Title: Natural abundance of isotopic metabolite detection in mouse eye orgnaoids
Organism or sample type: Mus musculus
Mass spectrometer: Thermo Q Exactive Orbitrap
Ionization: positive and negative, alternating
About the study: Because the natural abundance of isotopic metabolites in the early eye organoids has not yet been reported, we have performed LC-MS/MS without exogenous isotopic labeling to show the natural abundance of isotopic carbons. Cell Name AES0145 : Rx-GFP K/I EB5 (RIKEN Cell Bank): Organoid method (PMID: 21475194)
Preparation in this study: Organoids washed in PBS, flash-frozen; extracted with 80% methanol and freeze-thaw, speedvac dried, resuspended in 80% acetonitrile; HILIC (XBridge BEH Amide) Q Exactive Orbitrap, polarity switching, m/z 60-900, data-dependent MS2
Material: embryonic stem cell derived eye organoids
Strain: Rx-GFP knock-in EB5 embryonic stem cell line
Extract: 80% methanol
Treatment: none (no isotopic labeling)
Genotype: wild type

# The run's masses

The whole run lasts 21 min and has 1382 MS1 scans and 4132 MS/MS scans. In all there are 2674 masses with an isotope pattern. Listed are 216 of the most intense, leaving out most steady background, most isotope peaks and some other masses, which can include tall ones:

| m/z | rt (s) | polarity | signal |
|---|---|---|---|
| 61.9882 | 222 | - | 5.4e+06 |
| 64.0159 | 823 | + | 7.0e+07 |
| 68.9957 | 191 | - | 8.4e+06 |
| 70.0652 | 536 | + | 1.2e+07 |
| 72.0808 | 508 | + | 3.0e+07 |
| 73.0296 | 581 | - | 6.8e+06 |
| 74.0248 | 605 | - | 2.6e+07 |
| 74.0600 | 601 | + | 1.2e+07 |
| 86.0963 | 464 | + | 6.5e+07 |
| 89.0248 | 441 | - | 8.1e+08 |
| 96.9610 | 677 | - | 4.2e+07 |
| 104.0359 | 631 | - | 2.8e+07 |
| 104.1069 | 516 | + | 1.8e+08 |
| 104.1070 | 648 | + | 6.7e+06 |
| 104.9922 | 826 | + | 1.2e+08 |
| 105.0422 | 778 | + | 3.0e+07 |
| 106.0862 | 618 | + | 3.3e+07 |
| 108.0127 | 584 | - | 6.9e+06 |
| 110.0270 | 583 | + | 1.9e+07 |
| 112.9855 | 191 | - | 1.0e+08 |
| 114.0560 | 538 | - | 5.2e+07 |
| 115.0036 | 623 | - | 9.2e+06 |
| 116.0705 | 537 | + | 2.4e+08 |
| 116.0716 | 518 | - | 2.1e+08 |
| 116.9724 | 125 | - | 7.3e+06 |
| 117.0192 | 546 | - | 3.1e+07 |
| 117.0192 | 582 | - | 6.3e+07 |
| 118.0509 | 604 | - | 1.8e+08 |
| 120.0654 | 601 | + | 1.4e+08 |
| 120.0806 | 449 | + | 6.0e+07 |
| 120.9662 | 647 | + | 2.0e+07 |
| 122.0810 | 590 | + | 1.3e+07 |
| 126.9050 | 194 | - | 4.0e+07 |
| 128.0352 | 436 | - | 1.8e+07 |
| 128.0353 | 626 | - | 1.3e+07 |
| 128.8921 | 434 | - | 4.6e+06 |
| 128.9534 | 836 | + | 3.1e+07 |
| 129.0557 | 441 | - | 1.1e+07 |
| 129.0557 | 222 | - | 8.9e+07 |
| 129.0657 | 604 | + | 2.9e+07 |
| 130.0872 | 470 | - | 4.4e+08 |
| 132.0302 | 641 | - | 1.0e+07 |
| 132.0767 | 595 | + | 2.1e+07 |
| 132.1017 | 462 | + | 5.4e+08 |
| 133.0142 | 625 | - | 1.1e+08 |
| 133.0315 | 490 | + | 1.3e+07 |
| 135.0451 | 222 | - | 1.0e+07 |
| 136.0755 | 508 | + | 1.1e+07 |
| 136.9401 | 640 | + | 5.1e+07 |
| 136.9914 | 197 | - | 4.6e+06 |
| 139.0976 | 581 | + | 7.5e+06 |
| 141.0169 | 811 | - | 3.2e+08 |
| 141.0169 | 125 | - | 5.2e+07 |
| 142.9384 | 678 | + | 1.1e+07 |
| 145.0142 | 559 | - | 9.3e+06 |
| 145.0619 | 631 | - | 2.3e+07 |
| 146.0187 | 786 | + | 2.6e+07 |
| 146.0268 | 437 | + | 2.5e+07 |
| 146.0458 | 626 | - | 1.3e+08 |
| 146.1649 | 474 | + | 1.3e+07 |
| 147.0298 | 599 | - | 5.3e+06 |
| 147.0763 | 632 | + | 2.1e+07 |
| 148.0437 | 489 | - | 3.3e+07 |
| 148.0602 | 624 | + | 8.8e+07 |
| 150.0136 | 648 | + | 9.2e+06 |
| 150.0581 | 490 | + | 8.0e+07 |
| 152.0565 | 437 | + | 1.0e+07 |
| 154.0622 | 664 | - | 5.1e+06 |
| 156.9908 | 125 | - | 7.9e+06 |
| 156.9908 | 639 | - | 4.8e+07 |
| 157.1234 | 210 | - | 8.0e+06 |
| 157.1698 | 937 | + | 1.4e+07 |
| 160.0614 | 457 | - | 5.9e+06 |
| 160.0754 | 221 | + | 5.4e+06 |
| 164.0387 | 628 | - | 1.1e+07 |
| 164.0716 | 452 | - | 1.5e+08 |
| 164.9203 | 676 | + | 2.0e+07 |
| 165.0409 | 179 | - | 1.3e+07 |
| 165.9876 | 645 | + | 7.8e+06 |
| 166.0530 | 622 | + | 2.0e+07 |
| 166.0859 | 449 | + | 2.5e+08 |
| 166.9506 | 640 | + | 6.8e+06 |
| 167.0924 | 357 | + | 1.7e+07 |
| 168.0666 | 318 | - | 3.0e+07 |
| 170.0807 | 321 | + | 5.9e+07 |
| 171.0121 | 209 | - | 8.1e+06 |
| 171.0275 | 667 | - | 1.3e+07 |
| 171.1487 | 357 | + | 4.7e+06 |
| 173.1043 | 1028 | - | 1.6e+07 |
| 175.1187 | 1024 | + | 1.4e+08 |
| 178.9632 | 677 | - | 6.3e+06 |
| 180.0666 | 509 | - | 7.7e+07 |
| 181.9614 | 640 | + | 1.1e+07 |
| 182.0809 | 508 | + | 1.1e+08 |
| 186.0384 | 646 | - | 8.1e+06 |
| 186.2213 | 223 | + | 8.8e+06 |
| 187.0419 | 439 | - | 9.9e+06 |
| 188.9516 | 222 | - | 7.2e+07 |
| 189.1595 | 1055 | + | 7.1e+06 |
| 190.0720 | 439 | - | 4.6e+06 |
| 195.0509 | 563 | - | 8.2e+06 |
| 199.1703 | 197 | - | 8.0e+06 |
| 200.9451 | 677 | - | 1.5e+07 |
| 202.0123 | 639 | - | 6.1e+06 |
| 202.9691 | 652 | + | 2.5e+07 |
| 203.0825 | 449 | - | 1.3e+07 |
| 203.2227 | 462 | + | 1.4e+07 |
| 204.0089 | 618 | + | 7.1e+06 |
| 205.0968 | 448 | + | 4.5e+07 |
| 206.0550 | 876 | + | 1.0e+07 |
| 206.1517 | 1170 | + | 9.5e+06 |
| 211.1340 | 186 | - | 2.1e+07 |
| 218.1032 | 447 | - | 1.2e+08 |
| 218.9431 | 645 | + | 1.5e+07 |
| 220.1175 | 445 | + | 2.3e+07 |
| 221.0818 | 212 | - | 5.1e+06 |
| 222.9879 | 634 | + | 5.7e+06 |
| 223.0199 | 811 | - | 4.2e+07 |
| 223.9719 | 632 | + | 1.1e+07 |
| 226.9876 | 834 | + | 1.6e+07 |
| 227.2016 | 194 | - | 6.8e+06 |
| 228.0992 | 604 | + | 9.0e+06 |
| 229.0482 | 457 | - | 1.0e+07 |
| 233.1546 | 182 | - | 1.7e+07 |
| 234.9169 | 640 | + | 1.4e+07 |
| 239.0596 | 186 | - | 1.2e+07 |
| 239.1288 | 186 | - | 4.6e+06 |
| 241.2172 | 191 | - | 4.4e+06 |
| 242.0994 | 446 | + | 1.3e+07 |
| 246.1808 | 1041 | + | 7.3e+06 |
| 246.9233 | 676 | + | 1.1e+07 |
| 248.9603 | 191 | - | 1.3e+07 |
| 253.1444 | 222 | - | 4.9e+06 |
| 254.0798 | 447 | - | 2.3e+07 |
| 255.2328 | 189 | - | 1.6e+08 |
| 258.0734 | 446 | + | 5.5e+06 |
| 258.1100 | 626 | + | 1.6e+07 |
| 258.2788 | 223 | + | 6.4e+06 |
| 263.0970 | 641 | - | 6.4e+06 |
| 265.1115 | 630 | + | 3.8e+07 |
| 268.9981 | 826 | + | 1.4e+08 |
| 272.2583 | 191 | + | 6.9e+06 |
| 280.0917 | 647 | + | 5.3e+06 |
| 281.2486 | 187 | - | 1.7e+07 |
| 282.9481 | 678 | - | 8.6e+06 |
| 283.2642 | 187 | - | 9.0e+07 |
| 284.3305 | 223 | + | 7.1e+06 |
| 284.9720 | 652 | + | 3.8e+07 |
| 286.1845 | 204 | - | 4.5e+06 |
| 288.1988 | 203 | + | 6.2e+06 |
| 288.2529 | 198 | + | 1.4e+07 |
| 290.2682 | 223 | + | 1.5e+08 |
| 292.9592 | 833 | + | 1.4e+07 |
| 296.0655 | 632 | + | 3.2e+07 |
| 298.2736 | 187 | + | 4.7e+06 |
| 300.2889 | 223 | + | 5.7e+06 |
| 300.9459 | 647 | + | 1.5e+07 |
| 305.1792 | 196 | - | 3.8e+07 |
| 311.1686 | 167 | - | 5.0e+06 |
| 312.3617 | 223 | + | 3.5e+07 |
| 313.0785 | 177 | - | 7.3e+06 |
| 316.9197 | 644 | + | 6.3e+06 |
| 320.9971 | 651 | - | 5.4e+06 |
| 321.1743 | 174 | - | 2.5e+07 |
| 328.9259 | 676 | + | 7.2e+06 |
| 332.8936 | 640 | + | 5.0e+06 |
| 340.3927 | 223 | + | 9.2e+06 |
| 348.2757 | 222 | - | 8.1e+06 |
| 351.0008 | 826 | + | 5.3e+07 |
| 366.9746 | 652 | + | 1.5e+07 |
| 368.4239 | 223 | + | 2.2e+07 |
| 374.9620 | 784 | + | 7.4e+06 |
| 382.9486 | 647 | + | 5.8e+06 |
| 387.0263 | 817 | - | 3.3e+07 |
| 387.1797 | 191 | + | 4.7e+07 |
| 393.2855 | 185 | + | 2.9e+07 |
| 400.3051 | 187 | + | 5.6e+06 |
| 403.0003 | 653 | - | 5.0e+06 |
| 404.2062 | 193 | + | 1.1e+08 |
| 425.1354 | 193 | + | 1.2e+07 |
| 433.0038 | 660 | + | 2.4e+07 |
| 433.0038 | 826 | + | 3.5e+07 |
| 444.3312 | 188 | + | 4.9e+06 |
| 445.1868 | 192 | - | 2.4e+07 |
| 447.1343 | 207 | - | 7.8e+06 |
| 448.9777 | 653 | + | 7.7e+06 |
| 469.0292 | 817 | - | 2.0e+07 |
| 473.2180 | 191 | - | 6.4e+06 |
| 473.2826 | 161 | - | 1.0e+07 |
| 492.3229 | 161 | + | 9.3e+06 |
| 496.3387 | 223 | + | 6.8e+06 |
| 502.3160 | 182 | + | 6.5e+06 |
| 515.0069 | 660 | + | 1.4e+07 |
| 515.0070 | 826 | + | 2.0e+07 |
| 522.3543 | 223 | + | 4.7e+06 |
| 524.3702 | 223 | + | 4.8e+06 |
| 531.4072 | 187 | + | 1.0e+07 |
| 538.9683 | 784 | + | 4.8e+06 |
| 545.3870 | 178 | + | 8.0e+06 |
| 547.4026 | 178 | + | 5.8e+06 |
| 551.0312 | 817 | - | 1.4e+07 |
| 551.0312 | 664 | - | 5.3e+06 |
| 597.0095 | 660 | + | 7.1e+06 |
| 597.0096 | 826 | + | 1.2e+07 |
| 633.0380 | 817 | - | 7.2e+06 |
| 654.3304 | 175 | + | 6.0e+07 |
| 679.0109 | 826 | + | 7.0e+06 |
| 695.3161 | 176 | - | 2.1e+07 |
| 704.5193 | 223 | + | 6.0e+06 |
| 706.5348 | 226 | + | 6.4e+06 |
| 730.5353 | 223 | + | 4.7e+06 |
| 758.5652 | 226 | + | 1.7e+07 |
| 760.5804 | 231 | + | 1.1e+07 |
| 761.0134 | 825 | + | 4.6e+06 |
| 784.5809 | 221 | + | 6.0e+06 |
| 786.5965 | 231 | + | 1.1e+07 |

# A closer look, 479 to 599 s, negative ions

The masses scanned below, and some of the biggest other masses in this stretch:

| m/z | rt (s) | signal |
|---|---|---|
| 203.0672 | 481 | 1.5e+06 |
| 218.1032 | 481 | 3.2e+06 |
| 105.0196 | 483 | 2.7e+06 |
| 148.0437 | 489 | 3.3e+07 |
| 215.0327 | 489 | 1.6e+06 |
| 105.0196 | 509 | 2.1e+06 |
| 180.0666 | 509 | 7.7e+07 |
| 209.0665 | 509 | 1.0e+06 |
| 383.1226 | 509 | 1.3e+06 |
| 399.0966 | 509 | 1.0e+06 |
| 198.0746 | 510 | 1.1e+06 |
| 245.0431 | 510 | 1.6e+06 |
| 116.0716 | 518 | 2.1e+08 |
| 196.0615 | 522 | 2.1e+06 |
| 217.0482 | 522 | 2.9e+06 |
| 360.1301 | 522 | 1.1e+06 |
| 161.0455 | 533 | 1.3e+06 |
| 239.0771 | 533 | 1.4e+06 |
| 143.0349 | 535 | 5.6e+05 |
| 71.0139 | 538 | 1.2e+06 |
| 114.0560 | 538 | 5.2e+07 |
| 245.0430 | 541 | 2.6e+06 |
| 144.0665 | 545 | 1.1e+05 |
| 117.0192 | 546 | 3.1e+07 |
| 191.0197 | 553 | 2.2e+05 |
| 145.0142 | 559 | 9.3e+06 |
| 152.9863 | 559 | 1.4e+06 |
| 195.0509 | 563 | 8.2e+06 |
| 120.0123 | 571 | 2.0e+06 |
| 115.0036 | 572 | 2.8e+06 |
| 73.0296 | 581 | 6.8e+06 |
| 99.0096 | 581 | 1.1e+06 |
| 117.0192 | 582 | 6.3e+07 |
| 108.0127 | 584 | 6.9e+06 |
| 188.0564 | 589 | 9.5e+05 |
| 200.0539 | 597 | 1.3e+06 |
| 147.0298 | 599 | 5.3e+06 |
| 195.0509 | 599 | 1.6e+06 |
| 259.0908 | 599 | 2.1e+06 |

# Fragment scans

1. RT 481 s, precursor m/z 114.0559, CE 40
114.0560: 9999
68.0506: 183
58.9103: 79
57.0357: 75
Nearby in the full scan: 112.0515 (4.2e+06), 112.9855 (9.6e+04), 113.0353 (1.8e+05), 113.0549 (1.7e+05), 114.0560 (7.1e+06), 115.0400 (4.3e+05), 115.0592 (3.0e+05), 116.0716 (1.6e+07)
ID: The ion is C5H8NO2-.
Assigned peaks:
- m/z 68.0506 C4H6N- (loss of CH2O2)
- m/z 114.0560 C5H8NO2- precursor

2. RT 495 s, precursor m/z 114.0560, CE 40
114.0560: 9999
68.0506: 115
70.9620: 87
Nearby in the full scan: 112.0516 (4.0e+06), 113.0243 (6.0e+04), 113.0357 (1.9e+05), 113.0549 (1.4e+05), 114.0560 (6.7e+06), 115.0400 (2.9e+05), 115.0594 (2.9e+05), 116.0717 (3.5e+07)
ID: The ion is C5H8NO2-. A better scan would help confirm this.
Assigned peaks:
- m/z 68.0506 C4H6N- (loss of CH2O2)
- m/z 114.0560 C5H8NO2- precursor

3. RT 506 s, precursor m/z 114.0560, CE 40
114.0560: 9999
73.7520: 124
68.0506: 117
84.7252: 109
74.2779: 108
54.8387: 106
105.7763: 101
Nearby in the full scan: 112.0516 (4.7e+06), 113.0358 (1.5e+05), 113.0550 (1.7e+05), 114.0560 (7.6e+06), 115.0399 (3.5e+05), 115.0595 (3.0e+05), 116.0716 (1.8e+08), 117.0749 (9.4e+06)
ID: The ion is C5H8NO2-. A better scan would help confirm this.

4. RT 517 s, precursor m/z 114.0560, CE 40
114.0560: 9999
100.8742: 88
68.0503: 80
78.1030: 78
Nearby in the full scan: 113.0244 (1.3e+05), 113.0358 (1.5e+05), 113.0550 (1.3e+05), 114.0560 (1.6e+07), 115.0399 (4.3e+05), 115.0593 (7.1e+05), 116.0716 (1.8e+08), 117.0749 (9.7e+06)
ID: The ion is C5H8NO2-.

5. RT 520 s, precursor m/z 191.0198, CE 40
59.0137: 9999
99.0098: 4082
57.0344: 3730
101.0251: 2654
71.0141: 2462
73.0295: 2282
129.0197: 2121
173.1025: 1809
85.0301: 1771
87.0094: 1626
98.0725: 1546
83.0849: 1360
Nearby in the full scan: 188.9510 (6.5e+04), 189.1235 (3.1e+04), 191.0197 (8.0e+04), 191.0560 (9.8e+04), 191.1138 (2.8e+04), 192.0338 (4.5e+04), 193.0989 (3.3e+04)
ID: The ion is C6H7O7-.
Assigned peaks:
- m/z 57.0344 C3H5O-
- m/z 59.0137 C2H3O2-
- m/z 71.0141 C3H3O2-
- m/z 73.0295 C3H5O2-
- m/z 85.0301 C4H5O2-
- m/z 87.0094 C3H3O3-
- m/z 101.0251 C4H5O3- (loss of C2H2O4)
- m/z 129.0197 C5H5O4- (loss of CH2O3)

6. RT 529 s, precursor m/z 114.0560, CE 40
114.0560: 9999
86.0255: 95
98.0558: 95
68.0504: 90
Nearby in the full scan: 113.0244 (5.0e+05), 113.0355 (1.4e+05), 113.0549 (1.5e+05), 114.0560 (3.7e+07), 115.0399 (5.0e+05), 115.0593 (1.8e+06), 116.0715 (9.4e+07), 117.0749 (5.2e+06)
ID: The ion is C5H8NO2-. A better scan would help confirm this.
Assigned peaks:
- m/z 68.0504 C4H6N- (loss of CH2O2)
- m/z 86.0255 C3H4NO2- (loss of C2H4)
- m/z 114.0560 C5H8NO2- precursor

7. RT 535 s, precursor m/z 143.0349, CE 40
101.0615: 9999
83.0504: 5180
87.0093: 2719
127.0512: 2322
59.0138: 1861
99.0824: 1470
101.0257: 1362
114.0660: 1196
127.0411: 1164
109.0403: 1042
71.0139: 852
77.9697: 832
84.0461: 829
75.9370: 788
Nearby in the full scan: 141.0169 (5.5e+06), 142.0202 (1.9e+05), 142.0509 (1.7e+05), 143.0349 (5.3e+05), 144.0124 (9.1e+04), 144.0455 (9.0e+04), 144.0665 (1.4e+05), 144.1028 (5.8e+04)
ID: Ion C6H7O4-, likely [M-H]- of C6H8O4; structure open. Much of the strong signal is not assigned to this ion.

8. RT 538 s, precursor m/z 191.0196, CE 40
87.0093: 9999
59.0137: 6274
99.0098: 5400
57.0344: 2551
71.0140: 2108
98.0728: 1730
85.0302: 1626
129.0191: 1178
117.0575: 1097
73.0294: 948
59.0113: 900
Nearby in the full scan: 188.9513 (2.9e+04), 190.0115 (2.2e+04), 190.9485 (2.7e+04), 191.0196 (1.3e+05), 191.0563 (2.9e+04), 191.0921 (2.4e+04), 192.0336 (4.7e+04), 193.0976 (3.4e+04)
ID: The ion is C6H7O7-.
Assigned peaks:
- m/z 57.0344 C3H5O-
- m/z 59.0137 C2H3O2-
- m/z 71.0140 C3H3O2-
- m/z 73.0294 C3H5O2-
- m/z 85.0302 C4H5O2-
- m/z 87.0093 C3H3O3-
- m/z 129.0191 C5H5O4- (loss of CH2O3)

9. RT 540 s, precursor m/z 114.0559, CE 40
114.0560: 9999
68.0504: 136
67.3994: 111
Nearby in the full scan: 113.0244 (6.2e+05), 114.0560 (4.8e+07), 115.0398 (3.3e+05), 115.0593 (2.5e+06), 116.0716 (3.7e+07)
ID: The ion is C5H8NO2-. A better scan would help confirm this.
Assigned peaks:
- m/z 68.0504 C4H6N- (loss of CH2O2)
- m/z 114.0560 C5H8NO2- precursor

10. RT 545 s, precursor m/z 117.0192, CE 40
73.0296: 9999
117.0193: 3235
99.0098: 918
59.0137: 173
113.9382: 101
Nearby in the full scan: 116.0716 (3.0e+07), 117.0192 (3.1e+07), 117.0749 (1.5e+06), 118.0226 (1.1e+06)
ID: Ion C4H5O4-, likely [M-H]- of C4H6O4; structure open.
Assigned peaks:
- m/z 73.0296 C3H5O2- (loss of CO2)
- m/z 117.0193 C4H5O4- precursor
Candidates for C4H6O4 [M-H]-, with the chance of each:
- Succinic acid, O=C(O)CCC(=O)O, p=45%
- not listed, p=55%

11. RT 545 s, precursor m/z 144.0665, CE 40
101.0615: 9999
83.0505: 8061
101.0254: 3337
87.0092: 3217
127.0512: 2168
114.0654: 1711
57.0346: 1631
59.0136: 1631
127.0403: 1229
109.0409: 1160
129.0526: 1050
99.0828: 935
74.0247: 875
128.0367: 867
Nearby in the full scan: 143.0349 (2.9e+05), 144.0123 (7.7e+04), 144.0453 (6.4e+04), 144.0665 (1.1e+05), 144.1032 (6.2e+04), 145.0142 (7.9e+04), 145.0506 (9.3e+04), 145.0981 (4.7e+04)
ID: Precursor loses HNCO to 101.0615. By mass alone: 127.0403 C6H7O3-, 87.0092 C3H3O3-, 83.0505 C5H7O-, 74.0247 C2H4NO2-, 59.0136 C2H3O2-, 57.0346 C3H5O-. The spectrum may be mixed.

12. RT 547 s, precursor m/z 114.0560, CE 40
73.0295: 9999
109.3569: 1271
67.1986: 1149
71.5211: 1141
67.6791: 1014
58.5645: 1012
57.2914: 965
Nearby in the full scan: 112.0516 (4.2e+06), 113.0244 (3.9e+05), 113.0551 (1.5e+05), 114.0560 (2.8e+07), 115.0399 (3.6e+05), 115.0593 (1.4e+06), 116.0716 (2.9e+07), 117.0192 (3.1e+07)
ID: The ion is C5H8NO2-. A better scan would help confirm this.
Assigned peaks:
- m/z 73.0295 C3H5O2- (loss of C2H3N)

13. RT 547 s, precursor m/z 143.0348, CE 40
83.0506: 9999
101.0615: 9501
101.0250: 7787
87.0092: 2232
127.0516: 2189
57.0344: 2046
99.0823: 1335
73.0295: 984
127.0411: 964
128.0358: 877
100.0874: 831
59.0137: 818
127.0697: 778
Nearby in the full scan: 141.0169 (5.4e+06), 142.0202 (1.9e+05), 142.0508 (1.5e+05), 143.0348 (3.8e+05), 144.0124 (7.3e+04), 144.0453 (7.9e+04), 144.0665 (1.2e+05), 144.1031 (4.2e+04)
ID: Ion C6H7O4-, likely [M-H]- of C6H8O4; structure open.
Assigned peaks:
- m/z 57.0344 C3H5O- (loss of C3H2O3)
- m/z 59.0137 C2H3O2- (loss of C4H4O2)
- m/z 73.0295 C3H5O2- (loss of C3H2O2)
- m/z 87.0092 C3H3O3- (loss of C3H4O)
- m/z 101.0250 C4H5O3- (loss of C2H2O)
Candidates for C6H8O4 [M-H]-, with the chance of each:
- Dimethyl fumarate, COC(=O)C=CC(=O)OC, p=35%
- [(E)-2-acetyloxyethenyl] acetate, CC(=O)OC=COC(C)=O, p=6%
- 2,3-dioxobutyl acetate, CC(=O)OCC(=O)C(C)=O, p=5%
- 4-hydroxy-2-methyloxane-3,5-dione, CC1OCC(=O)C(O)C1=O, p=3%
- not listed, p=51%

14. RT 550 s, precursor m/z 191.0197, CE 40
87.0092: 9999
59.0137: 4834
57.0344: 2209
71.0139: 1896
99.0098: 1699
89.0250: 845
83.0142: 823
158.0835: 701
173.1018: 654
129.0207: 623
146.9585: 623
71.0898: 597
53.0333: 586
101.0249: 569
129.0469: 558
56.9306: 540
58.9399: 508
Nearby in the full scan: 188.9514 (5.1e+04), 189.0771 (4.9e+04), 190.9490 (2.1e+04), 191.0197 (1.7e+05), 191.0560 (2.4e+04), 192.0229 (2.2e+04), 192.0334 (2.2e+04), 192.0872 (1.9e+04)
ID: The ion is C6H7O7-.
Assigned peaks:
- m/z 57.0344 C3H5O-
- m/z 59.0137 C2H3O2-
- m/z 71.0139 C3H3O2-
- m/z 83.0142 C4H3O2-
- m/z 87.0092 C3H3O3-
- m/z 89.0250 C3H5O3-
- m/z 101.0249 C4H5O3- (loss of C2H2O4)

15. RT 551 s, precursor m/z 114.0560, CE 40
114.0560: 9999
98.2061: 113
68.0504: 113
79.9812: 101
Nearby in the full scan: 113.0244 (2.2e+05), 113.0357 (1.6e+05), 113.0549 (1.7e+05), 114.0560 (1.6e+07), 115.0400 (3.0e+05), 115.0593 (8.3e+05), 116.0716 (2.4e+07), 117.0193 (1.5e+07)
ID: The ion is C5H8NO2-. A better scan would help confirm this.

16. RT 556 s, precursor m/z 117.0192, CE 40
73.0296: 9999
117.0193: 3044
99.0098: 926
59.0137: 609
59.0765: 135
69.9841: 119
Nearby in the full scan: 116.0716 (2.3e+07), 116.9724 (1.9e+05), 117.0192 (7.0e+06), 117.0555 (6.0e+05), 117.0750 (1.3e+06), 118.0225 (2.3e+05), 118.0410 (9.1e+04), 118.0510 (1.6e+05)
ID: Ion C4H5O4-, likely [M-H]- of C4H6O4; structure open.
Assigned peaks:
- m/z 59.0137 C2H3O2- (loss of C2H2O2)
- m/z 73.0296 C3H5O2- (loss of CO2)
- m/z 117.0193 C4H5O4- precursor
Candidates for C4H6O4 [M-H]-, with the chance of each:
- Succinic acid, O=C(O)CCC(=O)O, p=45%
- not listed, p=55%

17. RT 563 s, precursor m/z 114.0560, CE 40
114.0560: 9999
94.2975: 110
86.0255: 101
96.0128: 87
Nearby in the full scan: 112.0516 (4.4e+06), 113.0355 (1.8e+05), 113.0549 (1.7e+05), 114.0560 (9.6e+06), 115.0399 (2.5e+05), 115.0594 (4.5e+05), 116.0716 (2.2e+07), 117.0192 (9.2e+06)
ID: The ion is C5H8NO2-. A better scan would help confirm this.

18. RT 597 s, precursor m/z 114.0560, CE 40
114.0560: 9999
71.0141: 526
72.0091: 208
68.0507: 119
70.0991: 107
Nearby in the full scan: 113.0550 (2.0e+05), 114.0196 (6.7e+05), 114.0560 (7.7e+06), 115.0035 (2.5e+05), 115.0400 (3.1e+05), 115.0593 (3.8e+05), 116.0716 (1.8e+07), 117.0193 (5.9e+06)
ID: The ion is C5H8NO2-.
Assigned peaks:
- m/z 68.0507 C4H6N- (loss of CH2O2)
- m/z 71.0141 C3H3O2- (loss of C2H5N)
- m/z 72.0091 C2H2NO2- (loss of C3H6)
- m/z 114.0560 C5H8NO2- precursor

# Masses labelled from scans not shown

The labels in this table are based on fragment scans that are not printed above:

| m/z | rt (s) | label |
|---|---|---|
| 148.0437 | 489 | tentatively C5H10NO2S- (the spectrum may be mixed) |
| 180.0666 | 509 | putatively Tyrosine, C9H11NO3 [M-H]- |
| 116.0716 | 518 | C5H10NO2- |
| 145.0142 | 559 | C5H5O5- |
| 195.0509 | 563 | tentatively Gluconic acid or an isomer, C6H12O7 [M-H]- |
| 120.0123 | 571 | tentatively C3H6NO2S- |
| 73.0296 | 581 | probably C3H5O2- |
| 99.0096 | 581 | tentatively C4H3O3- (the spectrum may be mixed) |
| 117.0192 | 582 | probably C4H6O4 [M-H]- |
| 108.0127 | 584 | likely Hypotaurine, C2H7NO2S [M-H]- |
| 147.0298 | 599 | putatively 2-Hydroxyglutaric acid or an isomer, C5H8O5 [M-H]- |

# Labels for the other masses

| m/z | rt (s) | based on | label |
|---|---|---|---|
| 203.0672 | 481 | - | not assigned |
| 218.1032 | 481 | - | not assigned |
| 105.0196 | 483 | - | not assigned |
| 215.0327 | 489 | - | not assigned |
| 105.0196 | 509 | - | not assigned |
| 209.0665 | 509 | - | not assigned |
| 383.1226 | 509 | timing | probably [2M+Na-2H]- of the molecule that gives 180.0666 (putatively Tyrosine) |
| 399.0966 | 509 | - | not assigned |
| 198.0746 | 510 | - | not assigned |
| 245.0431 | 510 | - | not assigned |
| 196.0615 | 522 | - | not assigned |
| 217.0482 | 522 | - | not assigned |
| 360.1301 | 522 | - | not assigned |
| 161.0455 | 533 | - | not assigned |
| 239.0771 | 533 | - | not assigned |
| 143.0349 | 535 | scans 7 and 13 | probably C6H8O4 [M-H]- (the spectrum may be mixed) |
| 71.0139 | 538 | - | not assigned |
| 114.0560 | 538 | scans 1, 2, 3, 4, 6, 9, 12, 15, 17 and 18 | C5H8NO2- |
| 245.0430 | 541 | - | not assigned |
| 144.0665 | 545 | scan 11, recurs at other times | not assigned (perhaps background, or a peak's tail) |
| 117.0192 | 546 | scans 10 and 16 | probably C4H6O4 [M-H]- |
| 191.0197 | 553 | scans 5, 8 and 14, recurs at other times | C6H7O7- (perhaps background, or a peak's tail) |
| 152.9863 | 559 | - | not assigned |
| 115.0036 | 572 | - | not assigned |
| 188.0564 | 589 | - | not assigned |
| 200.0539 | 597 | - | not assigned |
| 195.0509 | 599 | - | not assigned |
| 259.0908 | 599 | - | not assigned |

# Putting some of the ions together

- At 509 s, 2 masses probably come from one molecule, putatively Tyrosine (C9H11NO3): 180.0666 [M-H]- and 383.1226 [2M+Na-2H]-.